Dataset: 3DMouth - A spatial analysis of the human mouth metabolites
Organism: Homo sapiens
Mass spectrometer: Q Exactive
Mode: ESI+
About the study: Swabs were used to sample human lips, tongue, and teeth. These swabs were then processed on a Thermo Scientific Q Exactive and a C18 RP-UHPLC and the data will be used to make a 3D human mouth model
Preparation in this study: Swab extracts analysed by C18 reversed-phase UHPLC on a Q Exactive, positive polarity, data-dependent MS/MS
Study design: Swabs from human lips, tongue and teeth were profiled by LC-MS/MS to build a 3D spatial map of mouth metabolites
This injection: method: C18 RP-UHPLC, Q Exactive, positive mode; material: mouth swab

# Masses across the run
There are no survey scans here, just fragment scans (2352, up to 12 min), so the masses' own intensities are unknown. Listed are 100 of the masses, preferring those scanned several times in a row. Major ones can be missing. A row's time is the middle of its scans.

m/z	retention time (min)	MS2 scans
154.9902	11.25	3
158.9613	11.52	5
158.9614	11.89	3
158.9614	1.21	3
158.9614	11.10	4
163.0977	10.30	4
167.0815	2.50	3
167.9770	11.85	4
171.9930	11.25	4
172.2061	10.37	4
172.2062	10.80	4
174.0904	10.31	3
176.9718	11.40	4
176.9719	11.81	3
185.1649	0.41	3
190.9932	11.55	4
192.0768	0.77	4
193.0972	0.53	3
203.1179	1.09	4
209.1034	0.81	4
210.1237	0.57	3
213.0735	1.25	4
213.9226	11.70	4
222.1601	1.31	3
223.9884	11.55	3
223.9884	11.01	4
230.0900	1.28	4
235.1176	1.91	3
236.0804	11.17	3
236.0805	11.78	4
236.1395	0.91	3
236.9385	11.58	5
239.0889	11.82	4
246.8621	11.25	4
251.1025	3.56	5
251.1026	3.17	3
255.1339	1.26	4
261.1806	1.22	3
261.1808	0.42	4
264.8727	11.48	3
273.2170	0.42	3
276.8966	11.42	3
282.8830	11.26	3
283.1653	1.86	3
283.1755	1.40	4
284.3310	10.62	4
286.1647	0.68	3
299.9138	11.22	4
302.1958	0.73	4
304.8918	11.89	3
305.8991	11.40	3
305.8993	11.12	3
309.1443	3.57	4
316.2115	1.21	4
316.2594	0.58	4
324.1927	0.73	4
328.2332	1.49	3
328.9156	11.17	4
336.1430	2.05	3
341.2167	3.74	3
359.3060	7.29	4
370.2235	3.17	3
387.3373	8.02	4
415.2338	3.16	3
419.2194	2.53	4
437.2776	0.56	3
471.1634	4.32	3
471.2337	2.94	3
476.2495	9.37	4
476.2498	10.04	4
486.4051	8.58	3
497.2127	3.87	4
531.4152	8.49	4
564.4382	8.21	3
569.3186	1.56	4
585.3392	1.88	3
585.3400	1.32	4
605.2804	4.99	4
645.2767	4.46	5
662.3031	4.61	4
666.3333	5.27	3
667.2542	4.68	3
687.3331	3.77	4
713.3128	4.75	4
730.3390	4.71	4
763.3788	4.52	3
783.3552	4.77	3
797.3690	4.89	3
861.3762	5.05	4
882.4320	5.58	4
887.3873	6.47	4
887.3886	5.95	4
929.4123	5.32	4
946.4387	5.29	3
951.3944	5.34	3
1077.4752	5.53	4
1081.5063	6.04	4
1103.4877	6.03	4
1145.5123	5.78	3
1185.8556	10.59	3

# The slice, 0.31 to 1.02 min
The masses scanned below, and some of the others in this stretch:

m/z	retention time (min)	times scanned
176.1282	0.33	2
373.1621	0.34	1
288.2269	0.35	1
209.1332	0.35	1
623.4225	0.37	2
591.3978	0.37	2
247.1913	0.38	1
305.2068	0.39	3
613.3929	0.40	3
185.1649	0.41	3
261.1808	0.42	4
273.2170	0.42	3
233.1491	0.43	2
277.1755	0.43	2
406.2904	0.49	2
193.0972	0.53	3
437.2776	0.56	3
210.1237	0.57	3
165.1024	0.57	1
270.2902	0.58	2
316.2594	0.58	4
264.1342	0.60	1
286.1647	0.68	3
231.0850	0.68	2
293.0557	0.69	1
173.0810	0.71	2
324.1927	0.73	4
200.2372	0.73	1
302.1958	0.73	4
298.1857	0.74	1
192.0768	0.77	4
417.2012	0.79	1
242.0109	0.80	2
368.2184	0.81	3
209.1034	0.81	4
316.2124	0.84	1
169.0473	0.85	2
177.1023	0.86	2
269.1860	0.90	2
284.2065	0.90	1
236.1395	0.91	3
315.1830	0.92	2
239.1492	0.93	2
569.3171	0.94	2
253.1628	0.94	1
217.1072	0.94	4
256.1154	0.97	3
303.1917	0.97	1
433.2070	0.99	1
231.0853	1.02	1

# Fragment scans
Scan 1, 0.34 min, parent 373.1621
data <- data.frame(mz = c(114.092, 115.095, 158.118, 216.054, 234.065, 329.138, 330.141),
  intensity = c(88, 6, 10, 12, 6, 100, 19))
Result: Ion formula probably C14H26N2NaO8+. Another ion of the same compound would help confirm this.

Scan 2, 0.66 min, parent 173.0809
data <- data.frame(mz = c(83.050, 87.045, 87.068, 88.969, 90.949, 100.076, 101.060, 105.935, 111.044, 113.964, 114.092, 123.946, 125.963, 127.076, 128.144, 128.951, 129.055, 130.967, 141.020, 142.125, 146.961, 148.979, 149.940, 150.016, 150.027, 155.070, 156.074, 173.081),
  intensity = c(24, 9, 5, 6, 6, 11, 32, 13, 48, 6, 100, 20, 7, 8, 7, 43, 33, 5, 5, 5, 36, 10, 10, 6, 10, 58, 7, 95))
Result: The ion is C8H13O4+. A better scan would help confirm this.

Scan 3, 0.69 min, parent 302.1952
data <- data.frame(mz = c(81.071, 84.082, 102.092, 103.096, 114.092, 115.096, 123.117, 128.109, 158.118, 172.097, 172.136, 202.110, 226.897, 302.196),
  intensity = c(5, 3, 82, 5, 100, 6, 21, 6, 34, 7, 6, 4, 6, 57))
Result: Ion C15H28NO5+, likely [M+H]+ of C15H27NO5; structure open. A better scan would help confirm this. Estimated probability 0.77.
Chance of each structure for C15H27NO5 [M+H]+:
- CC1(C)CC(O)CC(C)(C)N1CCOC(=O)CCC(=O)O, p=0.42
- something else, p=0.58
Assigned peaks:
- 302.196 C15H28NO5+ (precursor)
- 172.097 C8H14NO3+
- 158.118 C8H16NO2+
- 128.109 C7H14NO+
- 123.117 C9H15+
- 114.092 C6H12NO+
- 102.092 C5H12NO+
- 81.071 C6H9+

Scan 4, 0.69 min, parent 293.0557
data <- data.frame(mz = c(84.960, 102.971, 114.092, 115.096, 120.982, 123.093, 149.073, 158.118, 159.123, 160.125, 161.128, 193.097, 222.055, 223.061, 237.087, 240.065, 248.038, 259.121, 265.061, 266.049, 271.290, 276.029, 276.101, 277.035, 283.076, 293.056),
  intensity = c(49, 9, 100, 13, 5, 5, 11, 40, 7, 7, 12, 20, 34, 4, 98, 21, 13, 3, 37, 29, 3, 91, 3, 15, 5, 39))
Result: Reads as iron adduct ion (FeC10H18N2O3Na+). A better scan would help confirm this. Estimated probability 0.77.

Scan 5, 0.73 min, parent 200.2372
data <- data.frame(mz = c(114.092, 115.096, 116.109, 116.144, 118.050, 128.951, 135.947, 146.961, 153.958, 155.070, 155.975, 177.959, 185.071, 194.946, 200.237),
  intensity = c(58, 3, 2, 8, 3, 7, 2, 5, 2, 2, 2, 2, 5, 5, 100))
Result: Ion formula probably C13H30N+.

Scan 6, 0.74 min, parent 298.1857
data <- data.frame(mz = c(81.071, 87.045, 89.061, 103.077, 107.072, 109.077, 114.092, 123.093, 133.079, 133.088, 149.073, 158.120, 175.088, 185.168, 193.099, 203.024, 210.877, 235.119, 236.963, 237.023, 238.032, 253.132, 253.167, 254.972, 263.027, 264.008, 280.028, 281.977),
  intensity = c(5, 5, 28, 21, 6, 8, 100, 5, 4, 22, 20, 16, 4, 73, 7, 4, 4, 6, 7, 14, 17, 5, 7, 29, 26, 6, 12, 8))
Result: Ion formula probably C12H28NO7+. Much of the strong signal is not assigned to this ion.

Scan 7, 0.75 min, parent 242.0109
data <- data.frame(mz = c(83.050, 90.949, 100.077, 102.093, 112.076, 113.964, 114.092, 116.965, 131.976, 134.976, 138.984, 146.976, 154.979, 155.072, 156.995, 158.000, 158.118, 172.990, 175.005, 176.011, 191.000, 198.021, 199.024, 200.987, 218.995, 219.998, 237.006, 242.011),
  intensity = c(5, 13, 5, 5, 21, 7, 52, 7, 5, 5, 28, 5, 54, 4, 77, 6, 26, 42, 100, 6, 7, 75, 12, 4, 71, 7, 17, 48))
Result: Reads as iron adduct ion (FeC8H12NO4+). Estimated probability 0.91.

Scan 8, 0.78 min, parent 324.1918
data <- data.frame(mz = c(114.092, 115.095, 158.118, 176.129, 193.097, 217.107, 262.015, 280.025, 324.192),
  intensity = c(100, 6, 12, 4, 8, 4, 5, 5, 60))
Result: Ion C16H26N3O4+, likely [M+H]+ of C16H25N3O4; structure open. Estimated probability 0.89.
Assigned peaks:
- 324.192 C16H26N3O4+ (precursor)
- 193.097 C10H13N2O2+
- 176.129 C8H18NO3+
- 158.118 C8H16NO2+
- 114.092 C6H12NO+

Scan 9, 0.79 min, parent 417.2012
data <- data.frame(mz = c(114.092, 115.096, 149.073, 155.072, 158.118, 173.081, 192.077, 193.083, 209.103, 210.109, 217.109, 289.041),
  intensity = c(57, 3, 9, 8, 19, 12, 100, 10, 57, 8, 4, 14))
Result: Ion formula probably C18H25N8O4+. Another ion of the same compound would help confirm this. Estimated probability 0.75.
Assigned peaks:
- 289.041 C9H5N8O4+
- 209.103 C9H13N4O2+
- 192.077 C9H10N3O2+
- 158.118 C8H16NO2+
- 149.073 C8H9N2O+
- 114.092 C6H12NO+

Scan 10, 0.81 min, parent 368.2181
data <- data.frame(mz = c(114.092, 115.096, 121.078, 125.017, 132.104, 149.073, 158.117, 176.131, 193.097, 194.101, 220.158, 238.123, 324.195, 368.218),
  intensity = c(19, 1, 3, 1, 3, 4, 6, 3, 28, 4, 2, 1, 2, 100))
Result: Ion formula probably C18H30N3O5+. Estimated probability 0.59.
Assigned peaks:
- 368.218 C18H30N3O5+ (precursor)
- 324.195 C16H26N3O4+ (C2H4O lost)
- 193.097 C10H13N2O2+
- 158.117 C8H16NO2+
- 149.073 C8H9N2O+
- 132.104 C6H14NO2+
- 121.078 C7H9N2+
- 114.092 C6H12NO+

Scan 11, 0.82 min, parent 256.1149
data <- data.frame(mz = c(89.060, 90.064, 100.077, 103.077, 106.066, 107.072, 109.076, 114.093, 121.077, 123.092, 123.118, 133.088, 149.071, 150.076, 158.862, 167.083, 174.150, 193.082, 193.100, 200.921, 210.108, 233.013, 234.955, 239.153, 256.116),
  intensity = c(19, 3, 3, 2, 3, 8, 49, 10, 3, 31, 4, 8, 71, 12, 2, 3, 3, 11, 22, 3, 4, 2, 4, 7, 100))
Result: Ion formula probably C10H19NNaO5+. A better scan would help confirm this. Much of the strong signal is not assigned to this ion.

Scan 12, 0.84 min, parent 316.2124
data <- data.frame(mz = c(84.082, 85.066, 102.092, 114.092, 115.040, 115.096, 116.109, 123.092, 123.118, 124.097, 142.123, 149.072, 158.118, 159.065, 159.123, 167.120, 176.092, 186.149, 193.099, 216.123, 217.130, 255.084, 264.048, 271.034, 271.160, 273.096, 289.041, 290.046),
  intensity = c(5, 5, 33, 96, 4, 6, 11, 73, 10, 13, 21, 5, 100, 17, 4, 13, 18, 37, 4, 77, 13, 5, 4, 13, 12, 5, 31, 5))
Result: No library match. Candidate ion formulas, none certain: C16H30NO5+ 0.53. The first would be C16H29NO5 as [M+H]+. Assuming C16H30NO5+: assigned ions: 216.123 C10H18NO4+, 186.149 C10H20NO2+, 176.092 C7H14NO4+, 159.065 C7H11O4+, 158.118 C8H16NO2+, 142.123 C8H16NO+, 123.118 C9H15+, 116.109 C6H14NO+, 115.040 C5H7O3+, 114.092 C6H12NO+, 102.092 C5H12NO+, 85.066 C5H9O+, 84.082 C5H10N+.

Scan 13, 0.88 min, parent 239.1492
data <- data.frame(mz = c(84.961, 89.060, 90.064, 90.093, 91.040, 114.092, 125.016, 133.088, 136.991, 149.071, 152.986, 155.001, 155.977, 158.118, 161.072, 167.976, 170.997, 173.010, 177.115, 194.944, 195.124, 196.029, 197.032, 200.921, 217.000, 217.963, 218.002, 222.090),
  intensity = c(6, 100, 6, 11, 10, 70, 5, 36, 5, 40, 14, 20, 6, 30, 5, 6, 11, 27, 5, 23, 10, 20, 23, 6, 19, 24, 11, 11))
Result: The ion is C10H23O6+. A better scan would help confirm this. Much of the strong signal is not assigned to this ion.

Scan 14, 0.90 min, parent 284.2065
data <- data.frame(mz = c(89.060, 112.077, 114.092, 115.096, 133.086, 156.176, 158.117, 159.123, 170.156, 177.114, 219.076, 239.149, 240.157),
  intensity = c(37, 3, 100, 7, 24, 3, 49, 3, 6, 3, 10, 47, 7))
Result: Ion formula probably C12H30NO6+. A better scan would help confirm this. Estimated probability 0.78.
Assigned peaks:
- 239.149 C10H23O6+ (C2H7N lost)
- 170.156 C10H20NO+
- 133.086 C6H13O3+
- 89.060 C4H9O2+

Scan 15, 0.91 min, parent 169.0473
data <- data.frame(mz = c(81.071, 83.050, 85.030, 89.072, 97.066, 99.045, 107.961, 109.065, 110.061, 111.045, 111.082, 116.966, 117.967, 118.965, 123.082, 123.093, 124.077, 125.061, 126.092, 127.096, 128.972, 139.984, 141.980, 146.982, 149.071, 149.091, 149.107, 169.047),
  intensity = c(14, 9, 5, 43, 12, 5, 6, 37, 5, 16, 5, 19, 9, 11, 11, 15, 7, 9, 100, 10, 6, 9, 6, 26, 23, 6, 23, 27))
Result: Ion formula probably C6H10NaO4+. Much of the strong signal is not assigned to this ion.

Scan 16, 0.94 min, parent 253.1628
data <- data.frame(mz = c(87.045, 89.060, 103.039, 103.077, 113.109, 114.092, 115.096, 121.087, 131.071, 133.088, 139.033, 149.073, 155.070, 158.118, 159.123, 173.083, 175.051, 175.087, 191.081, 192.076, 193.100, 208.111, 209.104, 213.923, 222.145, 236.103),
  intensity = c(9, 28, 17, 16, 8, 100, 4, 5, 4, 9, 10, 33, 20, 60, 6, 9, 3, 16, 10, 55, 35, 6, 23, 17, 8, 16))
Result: Ion formula probably C11H25O6+. A better scan would help confirm this. Much of the strong signal is not assigned to this ion.

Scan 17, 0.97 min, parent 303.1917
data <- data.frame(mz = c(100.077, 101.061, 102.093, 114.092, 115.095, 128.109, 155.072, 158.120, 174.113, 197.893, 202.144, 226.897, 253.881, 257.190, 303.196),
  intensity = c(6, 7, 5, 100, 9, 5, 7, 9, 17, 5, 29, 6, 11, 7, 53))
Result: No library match. Candidate ion formulas, none certain: C14H27N2O5+ 0.42. Fragments with one fitting formula: 158.120 C8H16NO2+, 128.109 C7H14NO+, 100.077 C5H10NO+.

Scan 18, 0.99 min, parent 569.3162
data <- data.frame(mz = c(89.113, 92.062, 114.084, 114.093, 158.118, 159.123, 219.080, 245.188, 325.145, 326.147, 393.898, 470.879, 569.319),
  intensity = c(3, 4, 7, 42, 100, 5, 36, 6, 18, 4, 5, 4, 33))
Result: Ion formula probably C27H45N4O9+. Estimated probability 0.50.
Assigned peaks:
- 569.319 C27H45N4O9+ (precursor)
- 245.188 C12H25N2O3+
- 158.118 C8H16NO2+
- 114.093 C6H12NO+

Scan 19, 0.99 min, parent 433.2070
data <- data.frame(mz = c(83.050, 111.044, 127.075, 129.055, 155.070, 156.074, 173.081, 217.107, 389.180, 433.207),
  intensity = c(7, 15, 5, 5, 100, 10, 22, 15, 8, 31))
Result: [M+H]+ of C20H32O10; best candidate, uncertain: 1,4,7,14,17,20-hexaoxacyclohexacosane-8,13,21,26-tetrone, O=C1CCCCC(=O)OCCOCCOC(=O)CCCCC(=O)OCCOCCO1. Estimated probability 0.67.
Chance of each structure for C20H32O10 [M+H]+:
- 1,4,7,14,17,20-hexaoxacyclohexacosane-8,13,21,26-tetrone, O=C1CCCCC(=O)OCCOCCOC(=O)CCCCC(=O)OCCOCCO1, p=0.67
- something else, p=0.33
Assigned peaks:
- 433.207 C20H33O10+ (precursor)
- 389.180 C18H29O9+ (C2H4O lost)
- 217.107 C10H17O5+
- 129.055 C6H9O3+
- 127.075 C7H11O2+
- 111.044 C6H7O2+
- 83.050 C5H7O+

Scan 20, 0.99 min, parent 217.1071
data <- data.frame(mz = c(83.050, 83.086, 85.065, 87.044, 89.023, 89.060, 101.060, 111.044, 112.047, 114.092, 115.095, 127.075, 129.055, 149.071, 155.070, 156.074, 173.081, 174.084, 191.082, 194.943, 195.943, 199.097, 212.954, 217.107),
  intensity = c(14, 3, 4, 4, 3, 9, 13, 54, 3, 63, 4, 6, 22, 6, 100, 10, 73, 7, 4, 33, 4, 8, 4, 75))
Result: Ion formula probably C10H17O5+. Estimated probability 0.78. Class: Carboxylic acids and derivatives.
Assigned peaks:
- 217.107 C10H17O5+ (precursor)
- 199.097 C10H15O4+ (H2O lost)
- 129.055 C6H9O3+ (C4H8O2 lost)
- 127.075 C7H11O2+ (C3H6O3 lost)
- 111.044 C6H7O2+
- 101.060 C5H9O2+
- 89.060 C4H9O2+
- 87.044 C4H7O2+
- 83.050 C5H7O+

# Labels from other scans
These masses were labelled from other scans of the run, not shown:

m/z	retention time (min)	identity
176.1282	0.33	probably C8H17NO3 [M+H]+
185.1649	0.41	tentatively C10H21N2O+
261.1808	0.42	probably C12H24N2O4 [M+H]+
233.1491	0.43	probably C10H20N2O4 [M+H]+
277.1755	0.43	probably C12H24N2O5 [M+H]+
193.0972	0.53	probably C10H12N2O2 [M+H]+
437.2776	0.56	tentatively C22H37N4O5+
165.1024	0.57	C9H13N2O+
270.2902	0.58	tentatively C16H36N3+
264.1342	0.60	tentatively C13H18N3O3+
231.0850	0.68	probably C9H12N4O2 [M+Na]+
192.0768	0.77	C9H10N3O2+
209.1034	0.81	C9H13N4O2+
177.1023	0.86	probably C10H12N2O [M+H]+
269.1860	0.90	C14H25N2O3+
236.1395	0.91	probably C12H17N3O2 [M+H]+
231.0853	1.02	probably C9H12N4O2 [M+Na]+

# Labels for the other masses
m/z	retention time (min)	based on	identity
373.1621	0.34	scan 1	tentatively C14H26N2NaO8+
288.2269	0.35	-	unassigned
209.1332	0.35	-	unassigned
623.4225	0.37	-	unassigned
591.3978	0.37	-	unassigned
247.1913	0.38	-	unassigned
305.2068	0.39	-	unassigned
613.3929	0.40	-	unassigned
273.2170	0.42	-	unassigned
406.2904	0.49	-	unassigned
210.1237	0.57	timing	probably [M+NH4]+ of the molecule that gives 193.0972 (C10H12N2O2)
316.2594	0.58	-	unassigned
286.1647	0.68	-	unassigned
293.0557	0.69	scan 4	probably an iron adduct ion
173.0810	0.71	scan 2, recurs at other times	probably C8H13O4+ (perhaps background, or a peak's tail)
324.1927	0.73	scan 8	probably C16H25N3O4 [M+H]+
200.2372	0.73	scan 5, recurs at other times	tentatively C13H30N+ (perhaps background, or a peak's tail)
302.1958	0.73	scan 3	probably C15H27NO5 [M+H]+
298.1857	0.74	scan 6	tentatively C12H28NO7+ (the spectrum may be mixed)
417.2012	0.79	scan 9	tentatively C18H25N8O4+
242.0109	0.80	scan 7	probably an iron adduct ion
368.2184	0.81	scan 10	tentatively C18H30N3O5+
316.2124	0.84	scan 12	unassigned
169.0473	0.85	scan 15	tentatively C6H10NaO4+ (the spectrum may be mixed)
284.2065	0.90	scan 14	tentatively C12H30NO6+
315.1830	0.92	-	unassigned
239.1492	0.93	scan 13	probably C10H23O6+ (the spectrum may be mixed)
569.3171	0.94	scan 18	tentatively C27H45N4O9+
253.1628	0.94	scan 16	tentatively C11H25O6+ (the spectrum may be mixed)
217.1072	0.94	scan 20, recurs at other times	tentatively C10H17O5+ (perhaps background, or a peak's tail)
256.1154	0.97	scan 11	tentatively C10H19NNaO5+ (the spectrum may be mixed)
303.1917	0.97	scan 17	unassigned
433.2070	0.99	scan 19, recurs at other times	tentatively 1,4,7,14,17,20-hexaoxacyclohexacosane-8,13,21,26-tetrone, C20H32O10 [M+H]+, usually a lab contaminant (perhaps background, or a peak's tail)

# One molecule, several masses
- At 0.53 min, 2 masses probably come from one molecule, C10H12N2O2: 193.0972 [M+H]+ and 210.1237 [M+NH4]+.